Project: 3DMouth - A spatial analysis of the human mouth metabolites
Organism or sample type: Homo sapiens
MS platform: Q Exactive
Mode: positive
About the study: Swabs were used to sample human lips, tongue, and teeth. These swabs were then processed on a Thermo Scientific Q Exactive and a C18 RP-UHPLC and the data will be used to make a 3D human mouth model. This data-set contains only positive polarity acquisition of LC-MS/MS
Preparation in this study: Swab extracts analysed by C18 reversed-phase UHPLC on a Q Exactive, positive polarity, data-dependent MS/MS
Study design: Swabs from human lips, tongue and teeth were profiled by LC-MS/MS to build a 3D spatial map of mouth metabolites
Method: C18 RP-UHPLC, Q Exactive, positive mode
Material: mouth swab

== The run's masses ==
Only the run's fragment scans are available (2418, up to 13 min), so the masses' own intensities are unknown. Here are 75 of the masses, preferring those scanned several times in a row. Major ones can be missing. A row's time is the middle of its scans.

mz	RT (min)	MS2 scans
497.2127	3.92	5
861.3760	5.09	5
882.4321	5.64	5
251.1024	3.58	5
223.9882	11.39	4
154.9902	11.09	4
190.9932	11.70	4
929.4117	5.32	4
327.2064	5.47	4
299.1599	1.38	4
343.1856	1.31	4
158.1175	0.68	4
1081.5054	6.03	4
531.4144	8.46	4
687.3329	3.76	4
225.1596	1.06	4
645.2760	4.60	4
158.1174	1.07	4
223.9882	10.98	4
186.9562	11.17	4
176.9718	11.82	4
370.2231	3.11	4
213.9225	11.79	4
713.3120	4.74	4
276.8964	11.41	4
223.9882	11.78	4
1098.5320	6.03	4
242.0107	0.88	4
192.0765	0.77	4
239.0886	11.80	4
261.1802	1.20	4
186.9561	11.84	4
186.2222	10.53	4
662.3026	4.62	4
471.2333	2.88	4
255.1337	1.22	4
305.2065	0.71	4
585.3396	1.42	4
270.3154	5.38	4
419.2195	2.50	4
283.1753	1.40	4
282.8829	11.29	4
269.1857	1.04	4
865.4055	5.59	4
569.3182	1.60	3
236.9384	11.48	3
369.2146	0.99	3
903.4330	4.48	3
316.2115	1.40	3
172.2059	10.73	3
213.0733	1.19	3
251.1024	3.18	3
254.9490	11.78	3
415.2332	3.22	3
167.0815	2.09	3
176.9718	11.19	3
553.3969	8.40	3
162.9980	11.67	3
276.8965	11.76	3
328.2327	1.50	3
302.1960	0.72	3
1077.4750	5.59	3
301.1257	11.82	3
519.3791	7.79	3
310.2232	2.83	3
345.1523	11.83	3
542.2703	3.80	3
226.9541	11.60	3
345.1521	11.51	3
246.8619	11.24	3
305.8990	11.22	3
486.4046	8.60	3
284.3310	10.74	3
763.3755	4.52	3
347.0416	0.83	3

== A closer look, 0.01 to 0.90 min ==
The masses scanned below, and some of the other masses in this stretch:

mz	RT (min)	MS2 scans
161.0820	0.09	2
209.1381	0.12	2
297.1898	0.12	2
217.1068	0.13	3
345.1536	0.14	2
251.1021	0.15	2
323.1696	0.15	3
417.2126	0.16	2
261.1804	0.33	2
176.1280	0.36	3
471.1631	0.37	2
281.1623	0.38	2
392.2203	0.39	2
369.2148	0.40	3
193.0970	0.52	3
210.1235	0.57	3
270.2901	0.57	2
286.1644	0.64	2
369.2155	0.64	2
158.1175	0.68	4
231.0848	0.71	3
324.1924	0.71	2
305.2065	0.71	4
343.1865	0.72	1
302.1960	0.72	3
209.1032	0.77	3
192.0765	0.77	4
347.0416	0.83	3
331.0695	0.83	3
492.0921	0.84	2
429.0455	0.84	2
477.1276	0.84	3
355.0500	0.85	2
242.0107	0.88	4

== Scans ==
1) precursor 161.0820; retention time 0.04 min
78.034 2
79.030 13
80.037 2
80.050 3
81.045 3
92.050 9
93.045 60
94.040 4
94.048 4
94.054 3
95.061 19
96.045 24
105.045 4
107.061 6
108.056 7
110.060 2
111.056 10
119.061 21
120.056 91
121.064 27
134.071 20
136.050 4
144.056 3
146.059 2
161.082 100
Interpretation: Composition C8H9N4+; not identified further.
Annotated peaks: 161.082 C8H9N4+ (precursor); 134.071 C7H8N3+ (loss of HCN); 120.056 C6H6N3+ (loss of C2H3N); 119.061 C7H7N2+ (loss of CH2N2); 108.056 C5H6N3+ (loss of C3H3N); 107.061 C6H7N2+ (loss of C2H2N2); 105.045 C6H5N2+ (loss of C2H4N2); 95.061 C5H7N2+ (loss of C3H2N2); 94.040 C4H4N3+ (loss of C4H5N); 93.045 C5H5N2+ (loss of C3H4N2); 92.050 C6H6N+ (loss of C2H3N3); 79.030 C4H3N2+ (loss of C4H6N2)

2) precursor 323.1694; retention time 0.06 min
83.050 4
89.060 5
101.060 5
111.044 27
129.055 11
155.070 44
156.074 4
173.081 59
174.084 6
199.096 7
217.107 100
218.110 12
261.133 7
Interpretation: Composition C14H27O8+; not identified further. Class: Fatty Acyls.
Annotated peaks: 261.133 C12H21O6+ (loss of C2H6O2); 129.055 C6H9O3+; 111.044 C6H7O2+; 101.060 C5H9O2+; 89.060 C4H9O2+

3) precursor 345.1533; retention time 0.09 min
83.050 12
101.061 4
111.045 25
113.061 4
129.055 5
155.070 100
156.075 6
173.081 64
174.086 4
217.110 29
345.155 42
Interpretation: Composition C16H25O8+; not identified further.
Annotated peaks: 345.155 C16H25O8+ (precursor); 129.055 C6H9O3+; 111.045 C6H7O2+; 101.061 C5H9O2+; 83.050 C5H7O+

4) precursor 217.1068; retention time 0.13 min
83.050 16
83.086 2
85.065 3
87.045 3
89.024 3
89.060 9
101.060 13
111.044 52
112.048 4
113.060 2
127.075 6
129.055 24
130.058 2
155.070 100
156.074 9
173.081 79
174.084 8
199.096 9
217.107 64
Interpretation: Composition C10H17O5+; not identified further.
Annotated peaks: 199.096 C10H15O4+ (loss of H2O); 129.055 C6H9O3+ (loss of C4H8O2); 127.075 C7H11O2+ (loss of C3H6O3); 111.044 C6H7O2+; 101.060 C5H9O2+; 89.060 C4H9O2+; 83.050 C5H7O+

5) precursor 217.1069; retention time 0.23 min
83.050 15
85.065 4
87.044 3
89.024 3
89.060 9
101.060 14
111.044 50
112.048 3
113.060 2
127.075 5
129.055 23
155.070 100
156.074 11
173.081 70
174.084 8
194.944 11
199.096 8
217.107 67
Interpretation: Composition C10H17O5+; not identified further.
Annotated peaks: 199.096 C10H15O4+ (loss of H2O); 129.055 C6H9O3+ (loss of C4H8O2); 127.075 C7H11O2+ (loss of C3H6O3); 111.044 C6H7O2+; 101.060 C5H9O2+; 89.060 C4H9O2+; 83.050 C5H7O+

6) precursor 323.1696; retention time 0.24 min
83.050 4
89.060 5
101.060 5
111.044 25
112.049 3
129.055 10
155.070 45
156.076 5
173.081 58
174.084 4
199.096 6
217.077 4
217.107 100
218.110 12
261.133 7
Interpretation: Composition C14H27O8+; not identified further. Class: Fatty Acyls.
Annotated peaks: 261.133 C12H21O6+ (loss of C2H6O2); 129.055 C6H9O3+; 111.044 C6H7O2+; 101.060 C5H9O2+; 89.060 C4H9O2+

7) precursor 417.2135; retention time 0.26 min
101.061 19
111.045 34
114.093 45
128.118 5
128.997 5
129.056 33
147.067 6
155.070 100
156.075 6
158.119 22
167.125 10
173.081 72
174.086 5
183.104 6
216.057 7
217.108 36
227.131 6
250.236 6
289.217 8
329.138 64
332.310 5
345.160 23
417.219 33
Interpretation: Best ion formula, uncertain: C20H33O9+. This scan alone may not settle the call.
Annotated peaks: 329.138 C19H21O5+; 183.104 C10H15O3+; 147.067 C6H11O4+; 129.056 C6H9O3+; 111.045 C6H7O2+; 101.061 C5H9O2+

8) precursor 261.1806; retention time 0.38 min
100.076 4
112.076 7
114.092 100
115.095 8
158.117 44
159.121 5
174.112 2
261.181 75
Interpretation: Ion C12H25N2O4+, likely [M+H]+ of C12H24N2O4; structure open.
Ranked candidates for C12H24N2O4 [M+H]+: [O-][N+]1(CCOCCN2CCOCC2)CCOCC1 (in silico), p=0.12; something else, p=0.88
Annotated peaks: 261.181 C12H25N2O4+ (precursor); 158.117 C8H16NO2+; 114.092 C6H12NO+; 112.076 C6H10NO+; 100.076 C5H10NO+

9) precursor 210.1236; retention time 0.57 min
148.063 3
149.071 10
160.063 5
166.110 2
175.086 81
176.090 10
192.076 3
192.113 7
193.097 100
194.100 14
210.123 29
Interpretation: Ion C10H16N3O2+, likely [M+H]+ of C10H15N3O2; structure open. Class: Benzene and substituted derivatives.
Annotated peaks: 210.123 C10H16N3O2+ (precursor); 193.097 C10H13N2O2+ (loss of NH3); 192.113 C10H14N3O+ (loss of H2O); 175.086 C10H11N2O+ (loss of H2O + NH3); 149.071 C8H9N2O+ (loss of C2H7NO)

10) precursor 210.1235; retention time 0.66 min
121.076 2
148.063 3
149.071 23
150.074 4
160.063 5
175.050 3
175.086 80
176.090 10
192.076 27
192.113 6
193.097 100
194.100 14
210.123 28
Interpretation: Ion C10H16N3O2+, likely [M+H]+ of C10H15N3O2; structure open. Class: Benzene and substituted derivatives.
Annotated peaks: 210.123 C10H16N3O2+ (precursor); 193.097 C10H13N2O2+ (loss of NH3); 192.113 C10H14N3O+ (loss of H2O); 175.086 C10H11N2O+ (loss of H2O + NH3); 149.071 C8H9N2O+ (loss of C2H7NO)

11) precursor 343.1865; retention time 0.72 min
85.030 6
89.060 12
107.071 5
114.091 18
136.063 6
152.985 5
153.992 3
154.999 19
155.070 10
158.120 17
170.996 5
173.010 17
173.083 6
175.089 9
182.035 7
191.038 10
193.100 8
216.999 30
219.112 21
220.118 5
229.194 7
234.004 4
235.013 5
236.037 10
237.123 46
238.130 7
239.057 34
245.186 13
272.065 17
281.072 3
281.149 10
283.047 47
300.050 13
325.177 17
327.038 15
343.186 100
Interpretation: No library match. No confident formula. Precursor loses H2O to 325.177. By mass alone: 158.120 C8H16NO2+, 89.060 C4H9O2+, 85.030 C4H5O2+. Commonly read as 89.060 (polyethylene glycol unit), though other structures fit.

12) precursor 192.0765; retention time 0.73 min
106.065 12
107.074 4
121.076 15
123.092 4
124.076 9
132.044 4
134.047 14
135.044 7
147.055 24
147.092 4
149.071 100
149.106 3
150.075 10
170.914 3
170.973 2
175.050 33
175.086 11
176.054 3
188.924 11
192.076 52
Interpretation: Composition C9H10N3O2+; not identified further.
Annotated peaks: 192.076 C9H10N3O2+ (precursor); 175.050 C9H7N2O2+ (loss of NH3); 149.071 C8H9N2O+ (loss of HNCO); 147.055 C8H7N2O+ (loss of CH3NO); 135.044 C8H7O2+ (loss of CH3N3); 124.076 C7H10NO+ (loss of C2N2O); 121.076 C7H9N2+ (loss of C2HNO2); 106.065 C7H8N+ (loss of C2H2N2O2)

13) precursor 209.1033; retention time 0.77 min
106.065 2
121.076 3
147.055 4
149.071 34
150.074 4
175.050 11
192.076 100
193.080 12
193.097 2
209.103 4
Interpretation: Composition C9H13N4O2+; not identified further.
Ranked candidates: [3-(carbamoylamino)-4-methylphenyl]urea, Cc1ccc(NC(N)=O)cc1NC(N)=O as [M+H]+, p=0.19; [3-(carbamoylamino)-2-methylphenyl]urea, Cc1c(NC(N)=O)cccc1NC(N)=O as [M+H]+, p=0.06; (3-isocyanato-4-methylphenyl)urea, Cc1ccc(NC(N)=O)cc1N=C=O as [M+NH4]+, p=0.05; something else, p=0.70
Annotated peaks: 209.103 C9H13N4O2+ (precursor); 192.076 C9H10N3O2+ (loss of NH3); 149.071 C8H9N2O+ (loss of CH4N2O)

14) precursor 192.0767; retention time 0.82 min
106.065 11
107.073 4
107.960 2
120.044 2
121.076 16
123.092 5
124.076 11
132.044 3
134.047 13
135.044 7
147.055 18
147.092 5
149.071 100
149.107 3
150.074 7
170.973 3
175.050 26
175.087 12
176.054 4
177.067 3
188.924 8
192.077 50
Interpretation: Composition C9H10N3O2+; not identified further.
Annotated peaks: 192.077 C9H10N3O2+ (precursor); 175.050 C9H7N2O2+ (loss of NH3); 149.071 C8H9N2O+ (loss of HNCO); 147.055 C8H7N2O+ (loss of CH3NO); 135.044 C8H7O2+ (loss of CH3N3); 124.076 C7H10NO+ (loss of C2N2O); 121.076 C7H9N2+ (loss of C2HNO2); 106.065 C7H8N+ (loss of C2H2N2O2)

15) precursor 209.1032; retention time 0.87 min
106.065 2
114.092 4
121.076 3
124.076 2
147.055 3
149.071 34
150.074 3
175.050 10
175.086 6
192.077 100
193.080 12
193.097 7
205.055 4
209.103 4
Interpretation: Composition C9H13N4O2+; not identified further.
Ranked candidates: [3-(carbamoylamino)-4-methylphenyl]urea, Cc1ccc(NC(N)=O)cc1NC(N)=O as [M+H]+, p=0.19; [3-(carbamoylamino)-2-methylphenyl]urea, Cc1c(NC(N)=O)cccc1NC(N)=O as [M+H]+, p=0.06; (3-isocyanato-4-methylphenyl)urea, Cc1ccc(NC(N)=O)cc1N=C=O as [M+NH4]+, p=0.05; something else, p=0.70
Annotated peaks: 209.103 C9H13N4O2+ (precursor); 192.077 C9H10N3O2+ (loss of NH3); 149.071 C8H9N2O+ (loss of CH4N2O)

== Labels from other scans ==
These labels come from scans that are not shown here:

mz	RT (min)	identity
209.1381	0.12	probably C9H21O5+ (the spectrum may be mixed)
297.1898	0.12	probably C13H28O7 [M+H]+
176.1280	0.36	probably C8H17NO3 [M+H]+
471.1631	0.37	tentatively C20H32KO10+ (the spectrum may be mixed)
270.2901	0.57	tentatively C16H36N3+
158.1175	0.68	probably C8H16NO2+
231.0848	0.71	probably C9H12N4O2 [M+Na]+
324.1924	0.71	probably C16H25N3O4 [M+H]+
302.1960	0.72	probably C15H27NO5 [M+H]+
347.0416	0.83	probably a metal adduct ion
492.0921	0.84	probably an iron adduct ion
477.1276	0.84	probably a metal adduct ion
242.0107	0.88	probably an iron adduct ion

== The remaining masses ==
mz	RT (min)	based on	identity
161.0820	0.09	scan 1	C8H9N4+
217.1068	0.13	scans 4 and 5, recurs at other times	C10H17O5+ (perhaps background, or a peak's tail)
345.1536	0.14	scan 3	C16H25O8+
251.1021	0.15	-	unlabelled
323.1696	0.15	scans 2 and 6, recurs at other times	C14H27O8+ (perhaps background, or a peak's tail)
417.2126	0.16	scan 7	tentatively C20H33O9+
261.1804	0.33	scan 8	probably C12H24N2O4 [M+H]+
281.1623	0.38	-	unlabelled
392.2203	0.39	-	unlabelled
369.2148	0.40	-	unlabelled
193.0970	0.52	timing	probably [M+H-NH3]+ of the molecule that gives 210.1235 (C10H15N3O2)
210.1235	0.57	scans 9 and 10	probably C10H15N3O2 [M+H]+
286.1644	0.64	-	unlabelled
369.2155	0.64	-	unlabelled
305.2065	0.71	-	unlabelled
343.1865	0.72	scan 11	unlabelled
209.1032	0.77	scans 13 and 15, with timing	probably [M+H]+ of the molecule that gives 231.0848 (C9H12N4O2)
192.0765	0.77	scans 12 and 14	C9H10N3O2+
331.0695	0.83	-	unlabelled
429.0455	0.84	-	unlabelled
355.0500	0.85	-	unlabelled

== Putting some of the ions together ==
- At 0.57 min, 2 masses probably come from one molecule, C10H15N3O2: 210.1235 [M+H]+ and 193.0970 [M+H-NH3]+.
- At 0.71 min, 2 masses probably come from one molecule, C9H12N4O2: 231.0848 [M+Na]+ and 209.1032 [M+H]+.